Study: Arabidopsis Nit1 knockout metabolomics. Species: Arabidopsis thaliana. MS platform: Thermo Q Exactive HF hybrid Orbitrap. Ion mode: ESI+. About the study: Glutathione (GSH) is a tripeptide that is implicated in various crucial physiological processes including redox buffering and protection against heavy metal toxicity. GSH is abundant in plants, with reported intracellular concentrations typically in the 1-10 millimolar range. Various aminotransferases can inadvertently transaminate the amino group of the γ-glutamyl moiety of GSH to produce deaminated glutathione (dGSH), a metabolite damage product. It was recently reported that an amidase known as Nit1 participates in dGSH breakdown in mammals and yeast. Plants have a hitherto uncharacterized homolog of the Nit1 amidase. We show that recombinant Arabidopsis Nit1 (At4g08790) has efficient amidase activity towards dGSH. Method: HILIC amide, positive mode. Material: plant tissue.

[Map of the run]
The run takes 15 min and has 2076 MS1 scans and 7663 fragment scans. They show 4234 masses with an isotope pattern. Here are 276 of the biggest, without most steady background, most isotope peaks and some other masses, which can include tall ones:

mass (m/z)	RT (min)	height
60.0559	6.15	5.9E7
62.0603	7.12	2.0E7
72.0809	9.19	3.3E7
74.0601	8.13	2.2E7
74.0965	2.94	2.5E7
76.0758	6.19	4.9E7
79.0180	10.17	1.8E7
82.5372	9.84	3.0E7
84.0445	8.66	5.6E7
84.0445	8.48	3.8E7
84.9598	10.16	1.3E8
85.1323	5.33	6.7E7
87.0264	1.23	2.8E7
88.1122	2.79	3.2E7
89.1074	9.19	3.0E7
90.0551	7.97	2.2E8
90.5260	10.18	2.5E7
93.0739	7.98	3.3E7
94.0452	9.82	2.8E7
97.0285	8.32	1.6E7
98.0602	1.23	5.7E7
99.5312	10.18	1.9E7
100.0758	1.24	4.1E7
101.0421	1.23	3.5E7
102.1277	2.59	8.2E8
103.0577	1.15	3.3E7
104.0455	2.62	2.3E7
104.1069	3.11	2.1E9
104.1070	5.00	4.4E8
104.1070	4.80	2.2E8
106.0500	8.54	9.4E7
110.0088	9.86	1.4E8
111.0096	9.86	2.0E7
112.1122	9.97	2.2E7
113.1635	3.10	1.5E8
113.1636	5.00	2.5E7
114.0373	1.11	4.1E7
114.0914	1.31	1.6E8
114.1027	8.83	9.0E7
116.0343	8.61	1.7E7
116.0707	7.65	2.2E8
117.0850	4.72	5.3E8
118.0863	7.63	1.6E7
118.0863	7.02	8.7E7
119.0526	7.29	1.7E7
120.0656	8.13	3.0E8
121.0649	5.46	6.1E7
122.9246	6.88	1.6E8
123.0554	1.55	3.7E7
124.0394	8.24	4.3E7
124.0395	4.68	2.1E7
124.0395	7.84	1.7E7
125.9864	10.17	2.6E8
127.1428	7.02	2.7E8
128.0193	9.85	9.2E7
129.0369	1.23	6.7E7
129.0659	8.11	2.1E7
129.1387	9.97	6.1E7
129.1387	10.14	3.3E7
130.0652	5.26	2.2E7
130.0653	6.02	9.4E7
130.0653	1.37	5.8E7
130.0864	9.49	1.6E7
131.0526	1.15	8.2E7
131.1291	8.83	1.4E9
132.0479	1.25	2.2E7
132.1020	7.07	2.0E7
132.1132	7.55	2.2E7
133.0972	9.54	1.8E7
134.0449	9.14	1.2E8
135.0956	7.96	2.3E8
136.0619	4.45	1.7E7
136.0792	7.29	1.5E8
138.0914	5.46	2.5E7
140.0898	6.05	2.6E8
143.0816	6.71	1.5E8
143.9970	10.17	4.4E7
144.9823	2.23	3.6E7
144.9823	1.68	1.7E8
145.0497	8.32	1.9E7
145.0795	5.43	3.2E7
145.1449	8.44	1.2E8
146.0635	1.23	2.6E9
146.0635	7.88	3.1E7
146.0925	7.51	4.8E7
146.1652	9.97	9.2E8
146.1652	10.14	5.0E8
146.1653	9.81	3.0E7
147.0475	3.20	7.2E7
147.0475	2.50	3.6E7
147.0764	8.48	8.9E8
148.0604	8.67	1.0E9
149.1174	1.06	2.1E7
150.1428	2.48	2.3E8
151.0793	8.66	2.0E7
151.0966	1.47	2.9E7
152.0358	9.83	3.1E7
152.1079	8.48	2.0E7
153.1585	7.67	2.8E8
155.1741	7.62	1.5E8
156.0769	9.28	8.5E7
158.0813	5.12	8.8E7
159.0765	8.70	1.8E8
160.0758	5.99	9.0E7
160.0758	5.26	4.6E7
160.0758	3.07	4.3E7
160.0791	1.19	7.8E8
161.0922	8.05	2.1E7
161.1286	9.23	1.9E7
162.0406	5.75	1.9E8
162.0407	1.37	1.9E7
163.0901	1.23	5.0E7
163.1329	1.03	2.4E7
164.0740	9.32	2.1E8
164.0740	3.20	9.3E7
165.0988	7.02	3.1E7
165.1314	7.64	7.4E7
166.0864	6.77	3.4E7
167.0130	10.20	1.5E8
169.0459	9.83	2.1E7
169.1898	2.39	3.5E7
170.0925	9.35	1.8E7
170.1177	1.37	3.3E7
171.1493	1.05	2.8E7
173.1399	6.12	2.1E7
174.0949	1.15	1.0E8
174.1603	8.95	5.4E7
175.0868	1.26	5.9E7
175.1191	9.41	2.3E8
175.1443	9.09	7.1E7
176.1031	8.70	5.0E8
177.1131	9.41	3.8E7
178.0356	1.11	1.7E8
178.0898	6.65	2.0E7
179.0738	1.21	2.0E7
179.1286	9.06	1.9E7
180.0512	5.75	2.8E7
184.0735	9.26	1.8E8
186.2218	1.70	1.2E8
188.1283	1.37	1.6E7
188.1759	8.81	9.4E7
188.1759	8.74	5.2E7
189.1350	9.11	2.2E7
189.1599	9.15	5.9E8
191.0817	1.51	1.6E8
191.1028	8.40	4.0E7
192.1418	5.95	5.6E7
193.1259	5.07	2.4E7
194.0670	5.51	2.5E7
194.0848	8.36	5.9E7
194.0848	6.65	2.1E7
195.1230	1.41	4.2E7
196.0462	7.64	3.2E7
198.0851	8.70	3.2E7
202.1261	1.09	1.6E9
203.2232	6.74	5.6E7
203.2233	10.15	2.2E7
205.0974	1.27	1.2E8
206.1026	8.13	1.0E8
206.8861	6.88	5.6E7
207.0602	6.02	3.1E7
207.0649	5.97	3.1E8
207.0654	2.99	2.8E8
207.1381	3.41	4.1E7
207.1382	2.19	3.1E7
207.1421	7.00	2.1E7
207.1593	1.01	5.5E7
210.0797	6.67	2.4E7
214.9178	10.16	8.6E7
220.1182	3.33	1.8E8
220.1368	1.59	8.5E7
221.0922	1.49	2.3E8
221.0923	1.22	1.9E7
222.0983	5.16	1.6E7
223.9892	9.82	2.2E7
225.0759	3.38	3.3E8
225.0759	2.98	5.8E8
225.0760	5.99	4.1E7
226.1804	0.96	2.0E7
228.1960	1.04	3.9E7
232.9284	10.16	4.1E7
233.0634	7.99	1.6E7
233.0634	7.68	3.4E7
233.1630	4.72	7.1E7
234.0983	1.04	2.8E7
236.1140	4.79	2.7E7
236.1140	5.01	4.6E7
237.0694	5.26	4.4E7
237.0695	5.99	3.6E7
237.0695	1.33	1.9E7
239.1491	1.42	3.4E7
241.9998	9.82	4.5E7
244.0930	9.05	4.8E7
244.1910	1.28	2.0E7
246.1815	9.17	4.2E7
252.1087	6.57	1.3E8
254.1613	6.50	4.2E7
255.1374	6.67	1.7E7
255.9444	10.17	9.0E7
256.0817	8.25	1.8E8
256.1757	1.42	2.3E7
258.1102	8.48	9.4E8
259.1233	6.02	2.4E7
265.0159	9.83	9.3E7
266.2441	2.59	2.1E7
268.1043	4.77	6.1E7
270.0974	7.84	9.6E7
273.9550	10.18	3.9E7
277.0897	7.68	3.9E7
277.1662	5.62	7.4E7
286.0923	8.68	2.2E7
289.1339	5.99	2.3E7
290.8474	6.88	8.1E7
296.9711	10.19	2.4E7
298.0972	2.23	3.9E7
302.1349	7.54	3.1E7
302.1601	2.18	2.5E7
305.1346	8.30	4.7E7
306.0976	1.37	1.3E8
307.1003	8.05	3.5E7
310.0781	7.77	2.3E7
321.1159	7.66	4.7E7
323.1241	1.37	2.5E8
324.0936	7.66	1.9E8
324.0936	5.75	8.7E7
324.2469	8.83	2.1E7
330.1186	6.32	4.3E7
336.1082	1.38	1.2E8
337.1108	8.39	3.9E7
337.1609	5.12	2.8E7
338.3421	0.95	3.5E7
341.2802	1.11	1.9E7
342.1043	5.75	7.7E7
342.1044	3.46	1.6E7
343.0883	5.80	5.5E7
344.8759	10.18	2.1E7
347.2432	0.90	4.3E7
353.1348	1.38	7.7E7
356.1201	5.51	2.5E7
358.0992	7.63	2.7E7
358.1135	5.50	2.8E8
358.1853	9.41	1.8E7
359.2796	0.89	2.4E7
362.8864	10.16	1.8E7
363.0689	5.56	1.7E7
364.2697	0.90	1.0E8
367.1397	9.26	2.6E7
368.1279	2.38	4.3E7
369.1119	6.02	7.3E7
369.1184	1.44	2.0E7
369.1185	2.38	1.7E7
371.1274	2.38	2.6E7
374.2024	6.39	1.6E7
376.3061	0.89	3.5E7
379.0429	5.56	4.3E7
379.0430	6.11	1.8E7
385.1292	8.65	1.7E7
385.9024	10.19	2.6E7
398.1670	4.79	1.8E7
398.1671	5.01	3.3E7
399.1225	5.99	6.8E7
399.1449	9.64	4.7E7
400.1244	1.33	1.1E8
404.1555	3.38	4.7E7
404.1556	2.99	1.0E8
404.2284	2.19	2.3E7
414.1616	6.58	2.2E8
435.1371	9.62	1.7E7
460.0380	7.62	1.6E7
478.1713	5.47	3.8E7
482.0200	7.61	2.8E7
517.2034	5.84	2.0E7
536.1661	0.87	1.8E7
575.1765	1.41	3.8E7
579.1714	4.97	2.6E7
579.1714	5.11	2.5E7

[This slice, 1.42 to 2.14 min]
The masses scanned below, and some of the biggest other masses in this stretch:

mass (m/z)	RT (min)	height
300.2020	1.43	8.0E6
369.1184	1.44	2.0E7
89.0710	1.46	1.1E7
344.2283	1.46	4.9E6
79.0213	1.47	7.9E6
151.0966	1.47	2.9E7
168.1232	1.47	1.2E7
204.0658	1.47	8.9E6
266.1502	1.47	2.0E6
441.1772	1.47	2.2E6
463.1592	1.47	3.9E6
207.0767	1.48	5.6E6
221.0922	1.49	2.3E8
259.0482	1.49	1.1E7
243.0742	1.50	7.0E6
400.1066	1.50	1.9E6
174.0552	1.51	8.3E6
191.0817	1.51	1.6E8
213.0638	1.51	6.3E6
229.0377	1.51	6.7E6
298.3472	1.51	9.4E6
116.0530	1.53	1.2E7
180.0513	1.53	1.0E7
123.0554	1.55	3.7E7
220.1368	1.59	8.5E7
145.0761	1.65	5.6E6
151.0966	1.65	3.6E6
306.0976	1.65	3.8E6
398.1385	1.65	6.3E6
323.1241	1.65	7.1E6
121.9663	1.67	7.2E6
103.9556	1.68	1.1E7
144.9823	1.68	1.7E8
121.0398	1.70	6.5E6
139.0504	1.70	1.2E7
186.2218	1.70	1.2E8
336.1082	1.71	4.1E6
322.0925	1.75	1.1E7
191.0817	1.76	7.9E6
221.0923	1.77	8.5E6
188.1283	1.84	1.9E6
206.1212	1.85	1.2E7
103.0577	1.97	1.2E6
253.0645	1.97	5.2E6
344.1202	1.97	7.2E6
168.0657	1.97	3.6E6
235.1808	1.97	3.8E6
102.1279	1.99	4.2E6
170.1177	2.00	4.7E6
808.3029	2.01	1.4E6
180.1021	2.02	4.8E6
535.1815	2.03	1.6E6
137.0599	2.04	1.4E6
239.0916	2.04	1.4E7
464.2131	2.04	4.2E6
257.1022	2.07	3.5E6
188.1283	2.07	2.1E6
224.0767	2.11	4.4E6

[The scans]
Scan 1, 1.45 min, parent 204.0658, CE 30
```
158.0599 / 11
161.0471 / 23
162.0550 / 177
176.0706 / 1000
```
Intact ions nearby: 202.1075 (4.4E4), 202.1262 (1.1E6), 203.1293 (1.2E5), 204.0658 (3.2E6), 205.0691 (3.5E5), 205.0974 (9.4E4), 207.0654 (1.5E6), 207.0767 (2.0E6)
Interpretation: The ion is C11H10NO3+. Confidence 1.00.
Peak assignments: 162.0550 C9H8NO2+ (C2H2O lost); 176.0706 C10H10NO2+ (CO lost)

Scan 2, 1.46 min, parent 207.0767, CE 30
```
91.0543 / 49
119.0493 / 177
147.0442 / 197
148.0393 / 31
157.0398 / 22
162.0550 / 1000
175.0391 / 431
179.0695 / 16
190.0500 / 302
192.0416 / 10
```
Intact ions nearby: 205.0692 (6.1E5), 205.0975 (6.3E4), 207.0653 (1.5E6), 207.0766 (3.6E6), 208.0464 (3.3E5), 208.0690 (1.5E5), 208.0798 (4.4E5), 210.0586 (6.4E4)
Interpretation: C10H11N2O3+; most likely C10H10N2O3 as [M+H]+. No structure assigned. Confidence 0.89.
Chance of each structure for C10H10N2O3 [M+H]+: 6% 2-amino-2-(5-hydroxy-1H-indol-3-yl)acetic acid, NC(C(=O)O)c1c[nH]c2ccc(O)cc12; 4% Caroxazone, NC(=O)CN1Cc2ccccc2OC1=O; 90% none of these
Peak assignments: 91.0543 C7H7+; 119.0493 C8H7O+ (C2H4N2O2 lost); 147.0442 C9H7O2+ (CH4N2O lost); 162.0550 C9H8NO2+ (CH3NO lost); 190.0500 C10H8NO3+ (NH3 lost)

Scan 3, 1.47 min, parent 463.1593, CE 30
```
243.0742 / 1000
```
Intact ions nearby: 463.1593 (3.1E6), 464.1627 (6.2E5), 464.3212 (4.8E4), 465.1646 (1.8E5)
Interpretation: The ion is C22H24N4NaO6+. This ion alone may not settle the call. Confidence 0.95.
Peak assignments: 243.0742 C11H12N2NaO3+

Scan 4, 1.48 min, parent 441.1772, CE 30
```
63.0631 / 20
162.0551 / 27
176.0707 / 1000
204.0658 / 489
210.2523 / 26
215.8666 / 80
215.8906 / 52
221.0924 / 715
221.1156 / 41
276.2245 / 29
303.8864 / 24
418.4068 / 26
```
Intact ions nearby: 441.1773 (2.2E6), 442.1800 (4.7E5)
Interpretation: The ion is C22H25N4O6+. Confidence 0.97.
Peak assignments: 176.0707 C10H10NO2+; 204.0658 C11H10NO3+; 221.0924 C11H13N2O3+

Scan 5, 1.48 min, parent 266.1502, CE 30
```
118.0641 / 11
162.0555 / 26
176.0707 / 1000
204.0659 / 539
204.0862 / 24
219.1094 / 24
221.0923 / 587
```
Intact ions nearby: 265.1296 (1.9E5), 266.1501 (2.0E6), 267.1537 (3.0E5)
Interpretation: Best ion formula, uncertain: C13H20N3O3+. Confidence 0.65.
Peak assignments: 176.0707 C10H10NO2+ (C3H10N2O lost); 221.0923 C11H13N2O3+ (C2H7N lost)

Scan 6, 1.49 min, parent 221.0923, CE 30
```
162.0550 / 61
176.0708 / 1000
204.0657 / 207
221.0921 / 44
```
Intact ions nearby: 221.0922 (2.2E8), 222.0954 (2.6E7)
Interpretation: C11H13N2O3+; most likely C11H12N2O3 as [M+H]+. No structure assigned. Confidence 0.98.
Chance of each structure for C11H12N2O3 [M+H]+: 24% 5-hydroxy-l-tryptophan, NC(Cc1c[nH]c2ccc(O)cc12)C(=O)O; 5% 2-(5-methoxy-2-oxo-1,3-dihydroindol-3-yl)acetamide, COc1ccc2c(c1)C(CC(N)=O)C(=O)N2; 5% 2-(6-hydroxy-5-methoxy-1H-indol-3-yl)acetamide, COc1cc2c(CC(N)=O)c[nH]c2cc1O; 66% none of these
Peak assignments: 162.0550 C9H8NO2+ (C2H5NO lost); 176.0708 C10H10NO2+ (CH3NO lost); 204.0657 C11H10NO3+ (NH3 lost); 221.0921 C11H13N2O3+ (precursor)

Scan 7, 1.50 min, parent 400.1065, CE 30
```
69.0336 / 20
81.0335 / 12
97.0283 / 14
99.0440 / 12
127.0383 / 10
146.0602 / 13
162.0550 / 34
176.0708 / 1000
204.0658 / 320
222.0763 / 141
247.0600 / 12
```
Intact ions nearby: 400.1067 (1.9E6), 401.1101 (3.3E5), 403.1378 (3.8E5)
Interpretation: Best ion formula, uncertain: C17H22NO8S+. Confidence 0.51.
Peak assignments: 176.0708 C10H10NO2+; 204.0658 C11H10NO3+; 222.0763 C11H12NO4+

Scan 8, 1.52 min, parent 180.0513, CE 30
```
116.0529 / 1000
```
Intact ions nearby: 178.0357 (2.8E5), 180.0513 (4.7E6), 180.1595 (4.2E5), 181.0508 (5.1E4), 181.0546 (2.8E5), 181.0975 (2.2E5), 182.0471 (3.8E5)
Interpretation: C6H14NOS2+; most likely C6H13NOS2 as [M+H]+. No structure assigned. A better scan would help confirm this. Confidence 0.92.
Peak assignments: 116.0529 C5H10NS+ (CH4OS lost)

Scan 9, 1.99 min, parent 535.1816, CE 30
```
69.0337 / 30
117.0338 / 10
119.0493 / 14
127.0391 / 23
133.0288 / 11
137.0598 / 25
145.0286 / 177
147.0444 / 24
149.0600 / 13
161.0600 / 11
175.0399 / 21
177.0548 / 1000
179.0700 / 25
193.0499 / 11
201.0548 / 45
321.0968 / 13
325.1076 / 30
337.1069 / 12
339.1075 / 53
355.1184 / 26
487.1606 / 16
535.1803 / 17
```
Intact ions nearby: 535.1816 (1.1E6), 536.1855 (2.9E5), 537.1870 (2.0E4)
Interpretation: The ion is C26H31O12+. Confidence 0.99.
Peak assignments: 145.0286 C9H5O2+; 177.0548 C10H9O3+; 201.0548 C12H9O3+; 339.1075 C16H19O8+; 535.1803 C26H31O12+ (precursor)

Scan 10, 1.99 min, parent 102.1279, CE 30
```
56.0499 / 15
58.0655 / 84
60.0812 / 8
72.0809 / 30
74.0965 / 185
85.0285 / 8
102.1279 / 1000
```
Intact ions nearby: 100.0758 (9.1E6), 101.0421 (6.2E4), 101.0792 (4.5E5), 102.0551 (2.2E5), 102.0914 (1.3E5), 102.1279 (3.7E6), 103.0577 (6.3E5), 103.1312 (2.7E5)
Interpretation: C6H16N+; most likely C6H15N as [M+H]+. No structure assigned. Confidence 0.92. Likely class: Organonitrogen compounds.
Chance of each structure for C6H15N [M+H]+: 45% Triethylamine, CCN(CC)CC; 55% none of these
Peak assignments: 58.0655 C3H8N+ (C3H8 lost); 60.0812 C3H10N+ (C3H6 lost); 72.0809 C4H10N+ (C2H6 lost); 74.0965 C4H12N+ (C2H4 lost); 102.1279 C6H16N+ (precursor)

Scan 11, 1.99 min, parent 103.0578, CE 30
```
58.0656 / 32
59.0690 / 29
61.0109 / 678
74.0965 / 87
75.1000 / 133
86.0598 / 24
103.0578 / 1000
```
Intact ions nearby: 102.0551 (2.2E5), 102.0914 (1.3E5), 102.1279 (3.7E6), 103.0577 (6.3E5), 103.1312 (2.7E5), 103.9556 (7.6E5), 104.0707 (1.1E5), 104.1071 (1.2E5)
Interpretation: The ion is C5H11S+. May be an in-source fragment. Confidence 0.95.
Peak assignments: 61.0109 C2H5S+ (C3H6 lost); 103.0578 C5H11S+ (precursor)

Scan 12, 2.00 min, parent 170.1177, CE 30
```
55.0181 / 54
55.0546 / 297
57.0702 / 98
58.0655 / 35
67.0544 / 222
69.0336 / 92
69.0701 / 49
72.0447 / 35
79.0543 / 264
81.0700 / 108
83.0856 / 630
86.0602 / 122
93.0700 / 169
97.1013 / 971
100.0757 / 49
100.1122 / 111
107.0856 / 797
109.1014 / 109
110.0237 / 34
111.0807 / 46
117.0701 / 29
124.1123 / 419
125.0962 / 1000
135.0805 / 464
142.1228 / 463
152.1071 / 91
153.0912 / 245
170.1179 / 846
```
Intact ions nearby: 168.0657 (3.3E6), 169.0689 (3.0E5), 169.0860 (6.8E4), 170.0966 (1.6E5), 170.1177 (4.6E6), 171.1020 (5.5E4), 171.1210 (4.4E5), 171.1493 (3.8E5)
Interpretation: The ion is C9H16NO2+. Confidence 1.00.
Peak assignments: 55.0181 C3H3O+; 55.0546 C4H7+; 57.0702 C4H9+; 67.0544 C5H7+; 69.0336 C4H5O+; 69.0701 C5H9+; 79.0543 C6H7+ (C3H9NO2 lost); 81.0700 C6H9+ (C3H7NO2 lost); 83.0856 C6H11+ (C3H5NO2 lost); 86.0602 C4H8NO+ (C5H8O lost); 93.0700 C7H9+ (C2H7NO2 lost); 97.1013 C7H13+ (C2H3NO2 lost); 100.0757 C5H10NO+ (C4H6O lost); 100.1122 C6H14N+ (C3H2O2 lost); 107.0856 C8H11+ (CH5NO2 lost); 109.1014 C8H13+ (CH3NO2 lost); 111.0807 C7H11O+ (C2H5NO lost); 124.1123 C8H14N+ (CH2O2 lost); 125.0962 C8H13O+ (CH3NO lost); 135.0805 C9H11O+ (H2O + NH3 lost); 142.1228 C8H16NO+ (CO lost); 152.1071 C9H14NO+ (H2O lost); 153.0912 C9H13O2+ (NH3 lost); 170.1179 C9H16NO2+ (precursor)

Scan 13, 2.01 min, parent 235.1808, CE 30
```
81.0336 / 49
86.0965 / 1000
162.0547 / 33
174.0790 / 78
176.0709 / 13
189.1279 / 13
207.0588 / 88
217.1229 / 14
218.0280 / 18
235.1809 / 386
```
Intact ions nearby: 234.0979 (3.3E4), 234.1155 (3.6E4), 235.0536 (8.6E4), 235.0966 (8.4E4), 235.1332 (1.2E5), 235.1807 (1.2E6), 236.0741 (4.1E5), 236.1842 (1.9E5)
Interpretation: C14H23N2O+; most likely C14H22N2O as [M+H]+. No structure assigned. Confidence 1.00. Likely class: Benzene and substituted derivatives.
Peak assignments: 81.0336 C5H5O+; 86.0965 C5H12N+; 235.1809 C14H23N2O+ (precursor)

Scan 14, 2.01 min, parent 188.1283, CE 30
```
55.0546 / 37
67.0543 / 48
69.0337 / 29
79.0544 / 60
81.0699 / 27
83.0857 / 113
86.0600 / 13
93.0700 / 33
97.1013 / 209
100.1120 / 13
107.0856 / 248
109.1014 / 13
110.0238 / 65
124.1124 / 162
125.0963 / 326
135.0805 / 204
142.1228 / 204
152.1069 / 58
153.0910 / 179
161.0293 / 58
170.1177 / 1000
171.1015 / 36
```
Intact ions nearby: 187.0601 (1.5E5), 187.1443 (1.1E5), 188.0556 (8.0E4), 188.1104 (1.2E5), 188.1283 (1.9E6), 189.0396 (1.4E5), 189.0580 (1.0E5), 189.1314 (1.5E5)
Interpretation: C9H18NO3+; most likely C9H17NO3 as [M+H]+. No structure assigned. Confidence 0.98. Likely class: Fatty Acyls.
Chance of each structure for C9H17NO3 [M+H]+: 35% 9-amino-9-oxononanoic acid, NC(=O)CCCCCCCC(=O)O; 7% 8-amino-7-oxononanoic acid, CC(N)C(=O)CCCCCC(=O)O; 5% 8-amino-2-methyl-8-oxooctanoic acid, CC(CCCCCC(N)=O)C(=O)O; 53% none of these
Peak assignments: 67.0543 C5H7+; 79.0544 C6H7+; 83.0857 C6H11+; 97.1013 C7H13+ (C2H5NO3 lost); 107.0856 C8H11+; 124.1124 C8H14N+ (CH2O2 + H2O lost); 125.0963 C8H13O+ (CH5NO2 lost); 135.0805 C9H11O+ (2 H2O + NH3 lost); 142.1228 C8H16NO+ (CH2O2 lost); 152.1069 C9H14NO+ (2 H2O lost); 153.0910 C9H13O2+ (H2O + NH3 lost); 170.1177 C9H16NO2+ (H2O lost)

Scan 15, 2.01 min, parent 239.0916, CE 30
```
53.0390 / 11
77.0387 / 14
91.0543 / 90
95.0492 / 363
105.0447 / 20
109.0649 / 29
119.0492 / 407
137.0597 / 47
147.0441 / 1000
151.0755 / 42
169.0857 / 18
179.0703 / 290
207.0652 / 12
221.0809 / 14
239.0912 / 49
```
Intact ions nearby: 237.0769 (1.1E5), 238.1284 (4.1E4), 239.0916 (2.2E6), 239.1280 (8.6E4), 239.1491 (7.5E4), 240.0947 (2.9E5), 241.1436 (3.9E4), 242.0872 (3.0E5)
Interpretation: The ion is C12H15O5+. Confidence 1.00.
Peak assignments: 91.0543 C7H7+; 95.0492 C6H7O+; 119.0492 C8H7O+; 137.0597 C8H9O2+; 147.0441 C9H7O2+ (C3H8O3 lost); 151.0755 C9H11O2+ (C3H4O3 lost); 179.0703 C10H11O3+ (C2H4O2 lost); 239.0912 C12H15O5+ (precursor)

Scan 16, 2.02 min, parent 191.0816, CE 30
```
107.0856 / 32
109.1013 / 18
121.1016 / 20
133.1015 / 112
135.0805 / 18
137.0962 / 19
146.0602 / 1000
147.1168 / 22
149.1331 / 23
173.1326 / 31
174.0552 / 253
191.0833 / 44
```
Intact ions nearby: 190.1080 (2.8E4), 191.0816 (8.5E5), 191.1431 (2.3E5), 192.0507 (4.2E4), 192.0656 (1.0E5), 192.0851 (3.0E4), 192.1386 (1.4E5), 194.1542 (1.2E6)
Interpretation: The ion is C10H11N2O2+. Confidence 1.00.
Chance of each structure for C10H10N2O2 [M+H]+: 9% 2-(2-hydroxy-3H-indol-3-yl)acetamide, NC(=O)CC1C(O)=Nc2ccccc21; 5% 2-hydroxy-3,4-dihydroquinoline-4-carboxamide, NC(=O)C1CC(O)=Nc2ccccc21; 86% none of these
Peak assignments: 146.0602 C9H8NO+ (CH3NO lost); 174.0552 C10H8NO2+ (NH3 lost); 191.0833 C10H11N2O2+ (precursor)

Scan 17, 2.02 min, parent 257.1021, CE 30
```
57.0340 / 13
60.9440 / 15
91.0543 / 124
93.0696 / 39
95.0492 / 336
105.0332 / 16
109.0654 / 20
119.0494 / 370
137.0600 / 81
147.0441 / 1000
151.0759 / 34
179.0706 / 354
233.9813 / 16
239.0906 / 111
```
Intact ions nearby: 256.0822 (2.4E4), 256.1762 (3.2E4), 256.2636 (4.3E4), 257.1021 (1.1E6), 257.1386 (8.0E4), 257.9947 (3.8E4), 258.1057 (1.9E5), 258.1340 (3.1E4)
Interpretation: C12H17O6+; most likely C12H16O6 as [M+H]+. No structure assigned. Confidence 0.94.
Peak assignments: 91.0543 C7H7+; 95.0492 C6H7O+; 119.0494 C8H7O+; 137.0600 C8H9O2+; 147.0441 C9H7O2+; 179.0706 C10H11O3+ (C2H6O3 lost); 239.0906 C12H15O5+ (H2O lost)

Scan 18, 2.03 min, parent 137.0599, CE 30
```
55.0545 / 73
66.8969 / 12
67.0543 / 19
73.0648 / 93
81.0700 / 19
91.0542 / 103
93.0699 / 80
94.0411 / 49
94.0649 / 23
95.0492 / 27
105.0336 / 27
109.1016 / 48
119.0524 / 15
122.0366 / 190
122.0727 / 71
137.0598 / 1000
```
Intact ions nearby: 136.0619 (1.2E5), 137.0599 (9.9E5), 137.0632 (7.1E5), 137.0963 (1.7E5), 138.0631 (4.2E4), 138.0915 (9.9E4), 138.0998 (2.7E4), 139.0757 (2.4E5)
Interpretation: C8H9O2+; most likely C8H8O2 as [M+H]+. No structure assigned. Confidence 0.91. Likely class: Benzene and substituted derivatives.
Peak assignments: 55.0545 C4H7+ (C4H2O2 lost); 67.0543 C5H7+ (C3H2O2 lost); 81.0700 C6H9+ (C2O2 lost); 91.0542 C7H7+ (CH2O2 lost); 93.0699 C7H9+ (CO2 lost); 94.0411 C6H6O+•; 95.0492 C6H7O+ (C2H2O lost); 105.0336 C7H5O+ (CH4O lost); 122.0366 C7H6O2+•; 137.0598 C8H9O2+ (precursor)

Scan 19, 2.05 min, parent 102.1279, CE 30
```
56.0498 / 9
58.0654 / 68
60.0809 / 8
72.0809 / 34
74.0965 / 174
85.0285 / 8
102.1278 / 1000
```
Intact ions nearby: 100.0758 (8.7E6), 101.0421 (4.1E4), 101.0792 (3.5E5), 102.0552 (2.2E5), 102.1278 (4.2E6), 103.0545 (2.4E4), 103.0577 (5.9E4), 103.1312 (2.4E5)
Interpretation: C6H16N+; most likely C6H15N as [M+H]+. No structure assigned. Confidence 0.92. Likely class: Organonitrogen compounds.
Chance of each structure for C6H15N [M+H]+: 45% Triethylamine, CCN(CC)CC; 55% none of these
Peak assignments: 58.0654 C3H8N+ (C3H8 lost); 60.0809 C3H10N+ (C3H6 lost); 72.0809 C4H10N+ (C2H6 lost); 74.0965 C4H12N+ (C2H4 lost); 102.1278 C6H16N+ (precursor)

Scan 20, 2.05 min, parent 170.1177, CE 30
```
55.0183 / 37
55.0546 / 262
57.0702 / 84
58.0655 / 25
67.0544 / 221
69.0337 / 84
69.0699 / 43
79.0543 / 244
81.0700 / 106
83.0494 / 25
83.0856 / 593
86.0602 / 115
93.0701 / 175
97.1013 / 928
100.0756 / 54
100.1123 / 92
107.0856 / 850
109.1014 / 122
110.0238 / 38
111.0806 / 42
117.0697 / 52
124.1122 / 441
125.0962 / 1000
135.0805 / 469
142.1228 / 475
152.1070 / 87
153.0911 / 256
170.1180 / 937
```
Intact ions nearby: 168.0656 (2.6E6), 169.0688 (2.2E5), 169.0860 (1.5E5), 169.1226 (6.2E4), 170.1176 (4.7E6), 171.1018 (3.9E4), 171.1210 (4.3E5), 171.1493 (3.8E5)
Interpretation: The ion is C9H16NO2+. Confidence 1.00.
Peak assignments: 55.0546 C4H7+; 57.0702 C4H9+; 67.0544 C5H7+; 69.0337 C4H5O+; 69.0699 C5H9+; 79.0543 C6H7+ (C3H9NO2 lost); 81.0700 C6H9+ (C3H7NO2 lost); 83.0856 C6H11+ (C3H5NO2 lost); 86.0602 C4H8NO+ (C5H8O lost); 93.0701 C7H9+ (C2H7NO2 lost); 97.1013 C7H13+ (C2H3NO2 lost); 100.0756 C5H10NO+ (C4H6O lost); 100.1123 C6H14N+ (C3H2O2 lost); 107.0856 C8H11+ (CH5NO2 lost); 109.1014 C8H13+ (CH3NO2 lost); 111.0806 C7H11O+ (C2H5NO lost); 117.0697 C9H9+ (2 H2O + NH3 lost); 124.1122 C8H14N+ (CH2O2 lost); 125.0962 C8H13O+ (CH3NO lost); 135.0805 C9H11O+ (H2O + NH3 lost); 142.1228 C8H16NO+ (CO lost); 152.1070 C9H14NO+ (H2O lost); 153.0911 C9H13O2+ (NH3 lost); 170.1180 C9H16NO2+ (precursor)

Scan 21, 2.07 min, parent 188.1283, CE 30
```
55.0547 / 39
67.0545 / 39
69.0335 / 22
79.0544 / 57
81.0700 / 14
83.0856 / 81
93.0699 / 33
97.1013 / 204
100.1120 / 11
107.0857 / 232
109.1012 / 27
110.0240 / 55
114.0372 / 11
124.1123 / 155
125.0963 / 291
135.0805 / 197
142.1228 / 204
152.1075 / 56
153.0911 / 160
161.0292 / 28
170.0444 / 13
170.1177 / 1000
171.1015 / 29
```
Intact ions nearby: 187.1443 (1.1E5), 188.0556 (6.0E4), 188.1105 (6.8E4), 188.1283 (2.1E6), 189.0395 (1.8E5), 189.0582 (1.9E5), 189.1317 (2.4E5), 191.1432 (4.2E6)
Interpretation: C9H18NO3+; most likely C9H17NO3 as [M+H]+. No structure assigned. Confidence 0.98. Likely class: Fatty Acyls.
Chance of each structure for C9H17NO3 [M+H]+: 35% 9-amino-9-oxononanoic acid, NC(=O)CCCCCCCC(=O)O; 7% 8-amino-7-oxononanoic acid, CC(N)C(=O)CCCCCC(=O)O; 5% 8-amino-2-methyl-8-oxooctanoic acid, CC(CCCCCC(N)=O)C(=O)O; 53% none of these
Peak assignments: 79.0544 C6H7+; 83.0856 C6H11+; 97.1013 C7H13+ (C2H5NO3 lost); 107.0857 C8H11+; 124.1123 C8H14N+ (CH2O2 + H2O lost); 125.0963 C8H13O+ (CH5NO2 lost); 135.0805 C9H11O+ (2 H2O + NH3 lost); 142.1228 C8H16NO+ (CH2O2 lost); 152.1075 C9H14NO+ (2 H2O lost); 153.0911 C9H13O2+ (H2O + NH3 lost); 170.1177 C9H16NO2+ (H2O lost)

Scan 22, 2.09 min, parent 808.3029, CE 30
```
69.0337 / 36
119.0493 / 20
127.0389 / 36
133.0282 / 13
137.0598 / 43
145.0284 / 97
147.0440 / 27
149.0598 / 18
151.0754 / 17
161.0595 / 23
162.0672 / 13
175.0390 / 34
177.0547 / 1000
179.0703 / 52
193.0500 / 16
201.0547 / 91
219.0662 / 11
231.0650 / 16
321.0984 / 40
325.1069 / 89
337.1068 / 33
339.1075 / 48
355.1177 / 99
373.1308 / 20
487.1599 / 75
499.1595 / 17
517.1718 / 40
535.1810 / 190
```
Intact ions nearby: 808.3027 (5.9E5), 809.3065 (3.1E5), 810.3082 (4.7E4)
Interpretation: C38H50NO18+; most likely C38H46O18 as [M+NH4]+. No structure assigned. Confidence 0.96.
Peak assignments: 137.0598 C8H9O2+; 145.0284 C9H5O2+; 177.0547 C10H9O3+; 179.0703 C10H11O3+; 201.0547 C12H9O3+; 325.1069 C19H17O5+; 339.1075 C16H19O8+; 355.1177 C20H19O6+; 487.1599 C25H27O10+; 517.1718 C26H29O11+; 535.1810 C26H31O12+

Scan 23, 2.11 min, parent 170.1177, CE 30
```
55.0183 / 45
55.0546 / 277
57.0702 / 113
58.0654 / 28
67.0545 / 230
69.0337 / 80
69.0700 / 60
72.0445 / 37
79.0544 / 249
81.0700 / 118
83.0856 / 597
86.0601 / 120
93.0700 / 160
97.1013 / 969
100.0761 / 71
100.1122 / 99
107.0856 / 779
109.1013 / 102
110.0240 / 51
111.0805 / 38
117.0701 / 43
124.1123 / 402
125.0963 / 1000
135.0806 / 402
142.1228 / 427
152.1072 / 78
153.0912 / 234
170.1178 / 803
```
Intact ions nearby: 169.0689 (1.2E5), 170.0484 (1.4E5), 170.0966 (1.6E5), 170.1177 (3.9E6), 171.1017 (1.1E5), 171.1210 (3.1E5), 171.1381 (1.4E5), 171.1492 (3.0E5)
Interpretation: The ion is C9H16NO2+. Confidence 1.00.
Peak assignments: 55.0183 C3H3O+; 55.0546 C4H7+; 57.0702 C4H9+; 67.0545 C5H7+; 69.0337 C4H5O+; 69.0700 C5H9+; 79.0544 C6H7+ (C3H9NO2 lost); 81.0700 C6H9+ (C3H7NO2 lost); 83.0856 C6H11+ (C3H5NO2 lost); 86.0601 C4H8NO+ (C5H8O lost); 93.0700 C7H9+ (C2H7NO2 lost); 97.1013 C7H13+ (C2H3NO2 lost); 100.0761 C5H10NO+ (C4H6O lost); 100.1122 C6H14N+ (C3H2O2 lost); 107.0856 C8H11+ (CH5NO2 lost); 109.1013 C8H13+ (CH3NO2 lost); 117.0701 C9H9+ (2 H2O + NH3 lost); 124.1123 C8H14N+ (CH2O2 lost); 125.0963 C8H13O+ (CH3NO lost); 135.0806 C9H11O+ (H2O + NH3 lost); 142.1228 C8H16NO+ (CO lost); 152.1072 C9H14NO+ (H2O lost); 153.0912 C9H13O2+ (NH3 lost); 170.1178 C9H16NO2+ (precursor)

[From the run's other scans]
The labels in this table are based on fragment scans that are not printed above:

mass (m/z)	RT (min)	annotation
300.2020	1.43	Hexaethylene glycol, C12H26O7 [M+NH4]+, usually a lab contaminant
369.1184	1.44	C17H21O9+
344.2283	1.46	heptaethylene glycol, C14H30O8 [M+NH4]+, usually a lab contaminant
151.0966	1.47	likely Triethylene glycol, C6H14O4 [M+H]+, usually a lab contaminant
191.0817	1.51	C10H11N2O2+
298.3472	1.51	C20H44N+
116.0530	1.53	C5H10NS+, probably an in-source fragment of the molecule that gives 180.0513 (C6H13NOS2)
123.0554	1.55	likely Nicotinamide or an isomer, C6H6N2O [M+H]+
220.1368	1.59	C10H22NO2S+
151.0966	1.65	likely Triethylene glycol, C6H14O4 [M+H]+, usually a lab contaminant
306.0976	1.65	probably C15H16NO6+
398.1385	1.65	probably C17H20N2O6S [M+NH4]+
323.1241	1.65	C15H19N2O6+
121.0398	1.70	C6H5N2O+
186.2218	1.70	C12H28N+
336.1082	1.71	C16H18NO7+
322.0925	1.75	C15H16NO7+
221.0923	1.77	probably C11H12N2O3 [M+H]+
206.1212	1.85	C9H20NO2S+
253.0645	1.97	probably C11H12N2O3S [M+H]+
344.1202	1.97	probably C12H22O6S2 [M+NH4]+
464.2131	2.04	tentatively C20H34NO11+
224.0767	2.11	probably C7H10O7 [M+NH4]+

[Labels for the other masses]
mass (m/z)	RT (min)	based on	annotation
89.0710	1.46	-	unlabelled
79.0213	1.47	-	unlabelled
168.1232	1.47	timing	probably [M+NH4]+ of the molecule that gives 151.0966 (likely Triethylene glycol), usually a lab contaminant
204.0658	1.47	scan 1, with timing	probably [M+H-NH3]+ of the molecule that gives 221.0922 (C11H12N2O3)
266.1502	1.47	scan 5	tentatively C13H20N3O3+
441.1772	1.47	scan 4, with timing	probably [2M+H]+ of the molecule that gives 221.0922 (C11H12N2O3)
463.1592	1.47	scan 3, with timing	probably [2M+Na]+ of the molecule that gives 221.0922 (C11H12N2O3)
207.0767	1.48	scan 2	probably C10H10N2O3 [M+H]+
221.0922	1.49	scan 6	probably C11H12N2O3 [M+H]+
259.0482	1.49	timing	probably [M+K]+ of the molecule that gives 221.0922 (C11H12N2O3)
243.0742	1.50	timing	probably [M+Na]+ of the molecule that gives 221.0922 (C11H12N2O3)
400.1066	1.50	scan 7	tentatively C17H22NO8S+
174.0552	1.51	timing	probably [M+H-NH3]+ of the molecule that gives 191.0817 (C10H10N2O2)
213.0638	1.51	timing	probably [M+Na]+ of the molecule that gives 191.0817 (C10H10N2O2)
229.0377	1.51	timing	probably [M+K]+ of the molecule that gives 191.0817 (C10H10N2O2)
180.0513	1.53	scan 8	probably C6H13NOS2 [M+H]+
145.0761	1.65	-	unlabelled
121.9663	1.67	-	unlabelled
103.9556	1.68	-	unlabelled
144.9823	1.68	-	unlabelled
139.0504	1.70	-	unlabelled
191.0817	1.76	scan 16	C10H11N2O2+
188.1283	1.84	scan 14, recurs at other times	probably C9H17NO3 [M+H]+ (perhaps background, or a peak's tail)
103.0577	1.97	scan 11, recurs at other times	probably C5H11S+ (perhaps background, or a peak's tail)
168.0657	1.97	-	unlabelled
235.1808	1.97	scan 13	probably C14H22N2O [M+H]+
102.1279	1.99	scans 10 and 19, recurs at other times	probably C6H15N [M+H]+ (perhaps background, or a peak's tail)
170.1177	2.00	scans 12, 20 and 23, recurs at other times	C9H16NO2+ (perhaps background, or a peak's tail)
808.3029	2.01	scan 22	probably C38H46O18 [M+NH4]+
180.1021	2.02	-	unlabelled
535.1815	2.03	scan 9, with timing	C26H31O12+, probably an in-source fragment of the molecule that gives 808.3029 (C38H46O18)
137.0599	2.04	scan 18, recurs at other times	probably C8H8O2 [M+H]+ (perhaps background, or a peak's tail)
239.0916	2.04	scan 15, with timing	probably [M+H-H2O]+ of the molecule that gives 257.1022 (C12H16O6)
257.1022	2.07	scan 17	probably C12H16O6 [M+H]+
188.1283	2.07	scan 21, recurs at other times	probably C9H17NO3 [M+H]+ (perhaps background, or a peak's tail)

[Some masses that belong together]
- At 1.47 min, 2 masses probably come from one molecule, likely Triethylene glycol (C6H14O4), usually a lab contaminant: 151.0966 [M+H]+ and 168.1232 [M+NH4]+.
- At 1.49 min, 6 masses probably come from one molecule, C11H12N2O3: 221.0922 [M+H]+, 243.0742 [M+Na]+, 259.0482 [M+K]+, 441.1772 [2M+H]+, 463.1592 [2M+Na]+ and 204.0658 [M+H-NH3]+.
- At 1.51 min, 4 masses probably come from one molecule, C10H10N2O2: 191.0817 [M+H]+, 213.0638 [M+Na]+, 229.0377 [M+K]+ and 174.0552 [M+H-NH3]+.
- At 1.53 min, 2 masses probably come from one molecule, C6H13NOS2: 180.0513 [M+H]+ and 116.0530 fragment.
- At 2.01 min, 2 masses probably come from one molecule, C38H46O18: 808.3029 [M+NH4]+ and 535.1815 fragment.
- At 2.07 min, 2 masses probably come from one molecule, C12H16O6: 257.1022 [M+H]+ and 239.0916 [M+H-H2O]+.